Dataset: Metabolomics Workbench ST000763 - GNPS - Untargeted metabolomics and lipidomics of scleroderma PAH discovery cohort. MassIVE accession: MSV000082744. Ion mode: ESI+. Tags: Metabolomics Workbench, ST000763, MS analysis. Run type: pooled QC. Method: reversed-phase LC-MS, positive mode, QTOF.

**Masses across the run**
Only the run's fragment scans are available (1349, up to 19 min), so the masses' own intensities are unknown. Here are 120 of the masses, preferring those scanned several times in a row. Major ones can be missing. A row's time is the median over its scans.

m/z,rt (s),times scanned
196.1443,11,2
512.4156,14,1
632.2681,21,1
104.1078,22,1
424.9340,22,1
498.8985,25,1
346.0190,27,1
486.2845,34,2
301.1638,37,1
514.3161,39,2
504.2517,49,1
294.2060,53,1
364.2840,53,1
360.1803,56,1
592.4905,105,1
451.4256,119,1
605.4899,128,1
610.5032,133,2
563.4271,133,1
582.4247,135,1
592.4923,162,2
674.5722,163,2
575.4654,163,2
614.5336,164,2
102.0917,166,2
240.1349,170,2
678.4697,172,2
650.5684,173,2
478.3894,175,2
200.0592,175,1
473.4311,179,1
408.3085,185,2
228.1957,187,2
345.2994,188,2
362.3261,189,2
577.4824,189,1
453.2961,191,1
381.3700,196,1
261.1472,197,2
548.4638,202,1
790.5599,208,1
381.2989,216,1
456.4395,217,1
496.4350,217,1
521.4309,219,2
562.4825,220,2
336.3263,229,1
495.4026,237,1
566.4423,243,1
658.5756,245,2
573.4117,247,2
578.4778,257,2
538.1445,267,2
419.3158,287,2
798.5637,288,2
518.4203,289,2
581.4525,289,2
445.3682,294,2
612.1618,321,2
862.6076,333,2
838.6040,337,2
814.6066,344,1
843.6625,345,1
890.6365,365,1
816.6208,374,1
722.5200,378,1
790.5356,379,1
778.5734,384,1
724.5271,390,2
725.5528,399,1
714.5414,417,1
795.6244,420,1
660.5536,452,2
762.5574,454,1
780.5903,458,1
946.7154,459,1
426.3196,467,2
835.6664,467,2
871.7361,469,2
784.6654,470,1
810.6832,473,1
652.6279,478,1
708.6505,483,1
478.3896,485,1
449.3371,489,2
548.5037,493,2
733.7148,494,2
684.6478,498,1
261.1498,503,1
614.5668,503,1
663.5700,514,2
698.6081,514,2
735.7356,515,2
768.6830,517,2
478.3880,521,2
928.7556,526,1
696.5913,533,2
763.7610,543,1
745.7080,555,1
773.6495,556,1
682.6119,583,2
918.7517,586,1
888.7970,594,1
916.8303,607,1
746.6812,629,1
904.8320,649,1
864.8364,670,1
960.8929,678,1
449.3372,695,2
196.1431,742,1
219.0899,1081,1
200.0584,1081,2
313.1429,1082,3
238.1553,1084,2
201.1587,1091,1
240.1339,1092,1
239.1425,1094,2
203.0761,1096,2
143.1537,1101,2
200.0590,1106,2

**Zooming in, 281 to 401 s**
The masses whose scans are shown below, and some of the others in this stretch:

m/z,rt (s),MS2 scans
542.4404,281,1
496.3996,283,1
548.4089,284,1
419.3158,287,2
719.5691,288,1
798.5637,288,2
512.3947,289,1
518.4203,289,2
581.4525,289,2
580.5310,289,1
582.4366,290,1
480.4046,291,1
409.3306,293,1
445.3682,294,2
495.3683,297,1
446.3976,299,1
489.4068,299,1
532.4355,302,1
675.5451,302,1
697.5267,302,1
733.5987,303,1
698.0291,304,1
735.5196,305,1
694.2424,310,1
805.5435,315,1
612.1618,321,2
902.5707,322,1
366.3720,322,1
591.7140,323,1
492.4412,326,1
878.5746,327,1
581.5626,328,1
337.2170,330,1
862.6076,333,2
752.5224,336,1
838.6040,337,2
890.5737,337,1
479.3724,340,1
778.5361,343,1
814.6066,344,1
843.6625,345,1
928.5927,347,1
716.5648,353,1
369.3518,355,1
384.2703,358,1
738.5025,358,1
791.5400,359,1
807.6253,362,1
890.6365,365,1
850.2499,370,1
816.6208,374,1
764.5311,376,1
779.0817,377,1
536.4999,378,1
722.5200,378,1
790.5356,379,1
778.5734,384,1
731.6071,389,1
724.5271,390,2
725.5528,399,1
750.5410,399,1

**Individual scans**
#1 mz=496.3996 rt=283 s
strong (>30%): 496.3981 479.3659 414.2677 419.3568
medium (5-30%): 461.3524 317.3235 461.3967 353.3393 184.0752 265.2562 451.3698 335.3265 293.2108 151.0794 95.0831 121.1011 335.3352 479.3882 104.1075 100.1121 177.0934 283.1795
By mass alone: 121.1011 C9H13+, 104.1075 C5H14NO+, 100.1121 C6H14N+.

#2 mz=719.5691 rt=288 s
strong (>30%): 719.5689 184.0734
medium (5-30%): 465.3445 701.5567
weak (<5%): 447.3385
Likely formula C39H79N2O7P ([M+H]+, ion C39H80N2O7P+). Confidence 0.92.
Peaks: m/z 719.5689 C39H80N2O7P+ precursor; m/z 701.5567 C39H78N2O6P+; m/z 465.3445 C23H50N2O5P+; m/z 184.0734 C5H15NO4P+

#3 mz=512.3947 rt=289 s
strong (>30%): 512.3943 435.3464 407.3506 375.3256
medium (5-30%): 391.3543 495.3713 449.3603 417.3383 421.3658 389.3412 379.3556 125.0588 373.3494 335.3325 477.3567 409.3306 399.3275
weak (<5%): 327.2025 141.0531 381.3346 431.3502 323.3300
Likely formula C29H50O6 ([M+NH4]+, ion C29H54NO6+). Confidence 0.95.
Peaks: m/z 512.3943 C29H54NO6+ precursor; m/z 495.3713 C29H51O6+; m/z 477.3567 C29H49O5+; m/z 435.3464 C27H47O4+; m/z 431.3502 C28H47O3+; m/z 417.3383 C27H45O3+; m/z 409.3306 C25H45O4+; m/z 407.3506 C26H47O3+; m/z 399.3275 C27H43O2+; m/z 389.3412 C26H45O2+; m/z 379.3556 C25H47O2+; m/z 375.3256 C25H43O2+; m/z 335.3325 C23H43O+; m/z 323.3300 C22H43O+

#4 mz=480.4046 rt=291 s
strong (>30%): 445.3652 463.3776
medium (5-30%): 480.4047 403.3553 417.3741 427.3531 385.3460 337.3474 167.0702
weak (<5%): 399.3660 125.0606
Ion formula C29H54NO4+; adduct and structure open. This scan alone may not settle the call.

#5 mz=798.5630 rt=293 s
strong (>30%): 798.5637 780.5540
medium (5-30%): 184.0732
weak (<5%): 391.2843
Likely formula C44H80NO9P ([M+H]+, ion C44H81NO9P+). Confidence 0.91. Class: Glycerophospholipids.
Peaks: m/z 798.5637 C44H81NO9P+ precursor; m/z 780.5540 C44H79NO8P+; m/z 391.2843 C24H39O4+; m/z 184.0732 C5H15NO4P+

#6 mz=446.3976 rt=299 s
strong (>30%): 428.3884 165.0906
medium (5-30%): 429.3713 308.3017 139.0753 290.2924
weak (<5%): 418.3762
Ion formula probably C29H52NO2+. This ion alone may not settle the call. Confidence 0.70.
Peaks: m/z 429.3713 C29H49O2+; m/z 428.3884 C29H50NO+; m/z 165.0906 C10H13O2+; m/z 139.0753 C8H11O2+

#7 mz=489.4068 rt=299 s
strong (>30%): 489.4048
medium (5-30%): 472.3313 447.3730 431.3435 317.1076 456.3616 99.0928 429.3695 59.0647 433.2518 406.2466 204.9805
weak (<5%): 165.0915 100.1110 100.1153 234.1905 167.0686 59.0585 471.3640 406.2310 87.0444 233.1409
By mass alone: 99.0928 C5H11N2+, 87.0444 C4H7O2+.

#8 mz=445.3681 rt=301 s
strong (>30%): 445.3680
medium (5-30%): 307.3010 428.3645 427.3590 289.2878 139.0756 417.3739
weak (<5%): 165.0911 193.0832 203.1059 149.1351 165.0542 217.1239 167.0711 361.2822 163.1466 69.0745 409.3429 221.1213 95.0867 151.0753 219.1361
Ion formula probably C29H49O3+. Confidence 0.75.
Peaks: m/z 445.3680 C29H49O3+ precursor; m/z 428.3645 C29H48O2+•; m/z 427.3590 C29H47O2+; m/z 417.3739 C28H49O2+; m/z 307.3010 C21H39O+; m/z 289.2878 C21H37+; m/z 217.1239 C14H17O2+; m/z 203.1059 C13H15O2+; m/z 167.0711 C9H11O3+; m/z 165.0911 C10H13O2+; m/z 165.0542 C9H9O3+; m/z 151.0753 C9H11O2+; m/z 139.0756 C8H11O2+; m/z 95.0867 C7H11+

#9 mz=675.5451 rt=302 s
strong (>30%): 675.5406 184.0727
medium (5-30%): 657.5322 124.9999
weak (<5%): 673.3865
Level 3: SM 32:1;O2 | C37H75N2O6P | [M+H]+.
Peaks: m/z 675.5406 C37H76N2O6P+ precursor; m/z 657.5322 C37H74N2O5P+; m/z 184.0727 C5H15NO4P+; m/z 124.9999 C2H6O4P+

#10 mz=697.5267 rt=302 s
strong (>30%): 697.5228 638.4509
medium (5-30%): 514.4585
Appears at about the same time as scan 9, and together they fit one molecule, C37H75N2O6P, as [M+H]+ there and [M+Na]+ here. Lipid SM 32:1;O2 (C37H75N2O6P, [M+Na]+); chains and positions are not fixed. Confidence 0.96.
Peaks: m/z 697.5228 C37H75N2NaO6P+ precursor; m/z 638.4509 C34H66NNaO6P+; m/z 514.4585 C32H61NNaO2+

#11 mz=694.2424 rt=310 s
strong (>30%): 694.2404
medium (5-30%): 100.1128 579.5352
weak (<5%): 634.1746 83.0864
By mass alone: 100.1128 C6H14N+, 83.0864 C6H11+.

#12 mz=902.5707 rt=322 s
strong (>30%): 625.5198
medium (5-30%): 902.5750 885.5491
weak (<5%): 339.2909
Likely formula C47H81O13P ([M+NH4]+, ion C47H85NO13P+). Confidence 1.00. Class: Glycerophospholipids.
Peaks: m/z 902.5750 C47H85NO13P+ precursor; m/z 885.5491 C47H82O13P+; m/z 339.2909 C21H39O3+

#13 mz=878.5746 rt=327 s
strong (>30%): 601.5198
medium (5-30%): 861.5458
Likely formula C45H81O13P ([M+NH4]+, ion C45H85NO13P+). Confidence 1.00. Class: Glycerophospholipids.
Peaks: m/z 861.5458 C45H82O13P+; m/z 601.5198 C39H69O4+

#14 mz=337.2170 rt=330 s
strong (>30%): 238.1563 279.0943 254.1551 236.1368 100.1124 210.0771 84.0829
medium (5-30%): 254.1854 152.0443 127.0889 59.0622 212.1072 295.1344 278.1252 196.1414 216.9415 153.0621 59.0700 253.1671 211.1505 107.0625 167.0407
By mass alone: 100.1124 C6H14N+.

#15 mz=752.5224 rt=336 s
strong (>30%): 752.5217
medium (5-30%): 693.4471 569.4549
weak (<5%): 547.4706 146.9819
Likely formula C40H76NO8P ([M+Na]+, ion C40H76NNaO8P+). Confidence 0.98. Class: Glycerophospholipids.
Peaks: m/z 752.5217 C40H76NNaO8P+ precursor; m/z 693.4471 C37H67NaO8P+; m/z 146.9819 C2H5NaO4P+

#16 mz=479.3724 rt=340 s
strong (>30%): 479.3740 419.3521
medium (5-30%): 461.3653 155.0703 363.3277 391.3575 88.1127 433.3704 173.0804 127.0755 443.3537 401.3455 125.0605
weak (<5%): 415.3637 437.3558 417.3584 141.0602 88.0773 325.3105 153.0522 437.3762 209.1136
Likely formula C29H50O5 ([M+H]+, ion C29H51O5+). Confidence 0.80.
Peaks: m/z 479.3740 C29H51O5+ precursor; m/z 461.3653 C29H49O4+; m/z 443.3537 C29H47O3+; m/z 433.3704 C28H49O3+; m/z 419.3521 C27H47O3+; m/z 391.3575 C26H47O2+; m/z 363.3277 C24H43O2+; m/z 325.3105 C21H41O2+; m/z 173.0804 C8H13O4+; m/z 155.0703 C8H11O3+; m/z 127.0755 C7H11O2+; m/z 125.0605 C7H9O2+

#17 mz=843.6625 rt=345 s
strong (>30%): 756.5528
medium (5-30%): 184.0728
Likely formula C47H88NO8P ([M+NH4]+, ion C47H92N2O8P+). Confidence 0.81.
Peaks: m/z 756.5528 C42H79NO8P+; m/z 184.0728 C5H15NO4P+

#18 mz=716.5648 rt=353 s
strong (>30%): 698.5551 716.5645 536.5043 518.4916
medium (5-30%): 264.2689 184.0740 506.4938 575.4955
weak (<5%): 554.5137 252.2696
Likely formula C40H77NO9 ([M+H]+, ion C40H78NO9+). Confidence 0.99. Class: Sphingolipids.
Peaks: m/z 716.5645 C40H78NO9+ precursor; m/z 698.5551 C40H76NO8+; m/z 554.5137 C34H68NO4+; m/z 536.5043 C34H66NO3+; m/z 518.4916 C34H64NO2+; m/z 506.4938 C33H64NO2+; m/z 264.2689 C18H34N+; m/z 252.2696 C17H34N+

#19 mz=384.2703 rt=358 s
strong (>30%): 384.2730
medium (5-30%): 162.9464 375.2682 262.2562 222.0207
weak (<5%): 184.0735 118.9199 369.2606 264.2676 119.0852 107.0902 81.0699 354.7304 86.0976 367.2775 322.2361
By mass alone: 119.0852 C9H11+, 81.0699 C6H9+.

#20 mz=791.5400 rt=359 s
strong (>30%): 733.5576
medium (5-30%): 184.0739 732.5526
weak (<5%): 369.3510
Ion formula probably C43H78NNaO8P+. The selected precursor is its M+1 isotope peak.

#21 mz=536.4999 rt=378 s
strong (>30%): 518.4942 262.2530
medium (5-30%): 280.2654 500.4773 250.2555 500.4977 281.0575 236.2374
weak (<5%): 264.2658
Likely formula C34H65NO3 ([M+H]+, ion C34H66NO3+). Confidence 1.00. Class: Sphingolipids.
Peaks: m/z 518.4942 C34H64NO2+; m/z 280.2654 C18H34NO+; m/z 262.2530 C18H32N+; m/z 236.2374 C16H30N+

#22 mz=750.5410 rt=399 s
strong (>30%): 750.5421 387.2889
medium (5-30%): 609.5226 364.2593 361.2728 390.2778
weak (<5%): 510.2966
Likely formula C43H76NO7P ([M+H]+, ion C43H77NO7P+). Confidence 0.99. Class: Glycerophospholipids.
Peaks: m/z 750.5421 C43H77NO7P+ precursor; m/z 510.2966 C27H45NO6P+; m/z 387.2889 C25H39O3+; m/z 361.2728 C23H37O3+

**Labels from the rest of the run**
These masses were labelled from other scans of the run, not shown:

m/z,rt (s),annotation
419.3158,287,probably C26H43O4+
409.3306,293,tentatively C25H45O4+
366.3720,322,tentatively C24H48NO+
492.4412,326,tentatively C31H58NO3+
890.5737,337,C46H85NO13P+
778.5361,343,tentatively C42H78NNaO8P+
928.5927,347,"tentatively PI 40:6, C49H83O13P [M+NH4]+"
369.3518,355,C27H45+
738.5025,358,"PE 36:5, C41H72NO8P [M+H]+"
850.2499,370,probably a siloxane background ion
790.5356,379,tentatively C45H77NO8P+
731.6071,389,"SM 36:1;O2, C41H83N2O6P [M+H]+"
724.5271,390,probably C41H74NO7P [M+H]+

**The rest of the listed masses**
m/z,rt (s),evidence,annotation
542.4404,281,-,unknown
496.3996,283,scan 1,unknown
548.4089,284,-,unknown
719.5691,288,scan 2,probably C39H79N2O7P [M+H]+
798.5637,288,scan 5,probably C44H80NO9P [M+H]+
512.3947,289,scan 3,probably C29H50O6 [M+NH4]+
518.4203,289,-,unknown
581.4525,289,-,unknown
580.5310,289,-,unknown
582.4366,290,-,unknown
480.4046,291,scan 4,probably C29H54NO4+
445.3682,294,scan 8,tentatively C29H49O3+
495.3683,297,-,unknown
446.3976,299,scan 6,tentatively C29H52NO2+
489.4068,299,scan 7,unknown
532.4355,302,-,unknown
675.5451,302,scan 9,"SM 32:1;O2, C37H75N2O6P [M+H]+"
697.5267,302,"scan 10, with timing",probably [M+Na]+ of the molecule that gives 675.5451 (SM 32:1;O2)
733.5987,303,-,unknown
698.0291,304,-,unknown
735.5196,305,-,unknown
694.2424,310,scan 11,unknown
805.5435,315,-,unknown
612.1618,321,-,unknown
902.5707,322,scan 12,probably C47H81O13P [M+NH4]+
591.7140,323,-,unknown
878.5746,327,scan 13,probably C45H81O13P [M+NH4]+
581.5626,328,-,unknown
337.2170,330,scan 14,unknown
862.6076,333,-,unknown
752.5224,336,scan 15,probably C40H76NO8P [M+Na]+
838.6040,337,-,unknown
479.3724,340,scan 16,probably C29H50O5 [M+H]+
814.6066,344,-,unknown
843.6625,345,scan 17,probably C47H88NO8P [M+NH4]+
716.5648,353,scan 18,probably C40H77NO9 [M+H]+
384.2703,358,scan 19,unknown
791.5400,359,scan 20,perhaps an isotope peak of C43H78NNaO8P+
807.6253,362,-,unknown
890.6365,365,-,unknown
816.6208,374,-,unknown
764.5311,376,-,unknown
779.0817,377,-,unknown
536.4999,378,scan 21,probably C34H65NO3 [M+H]+
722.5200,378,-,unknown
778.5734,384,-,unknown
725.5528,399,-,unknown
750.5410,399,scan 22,probably C43H76NO7P [M+H]+

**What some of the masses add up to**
- At 302 s, 2 masses probably come from one molecule, SM 32:1;O2 (C37H75N2O6P): 675.5451 [M+H]+ and 697.5267 [M+Na]+.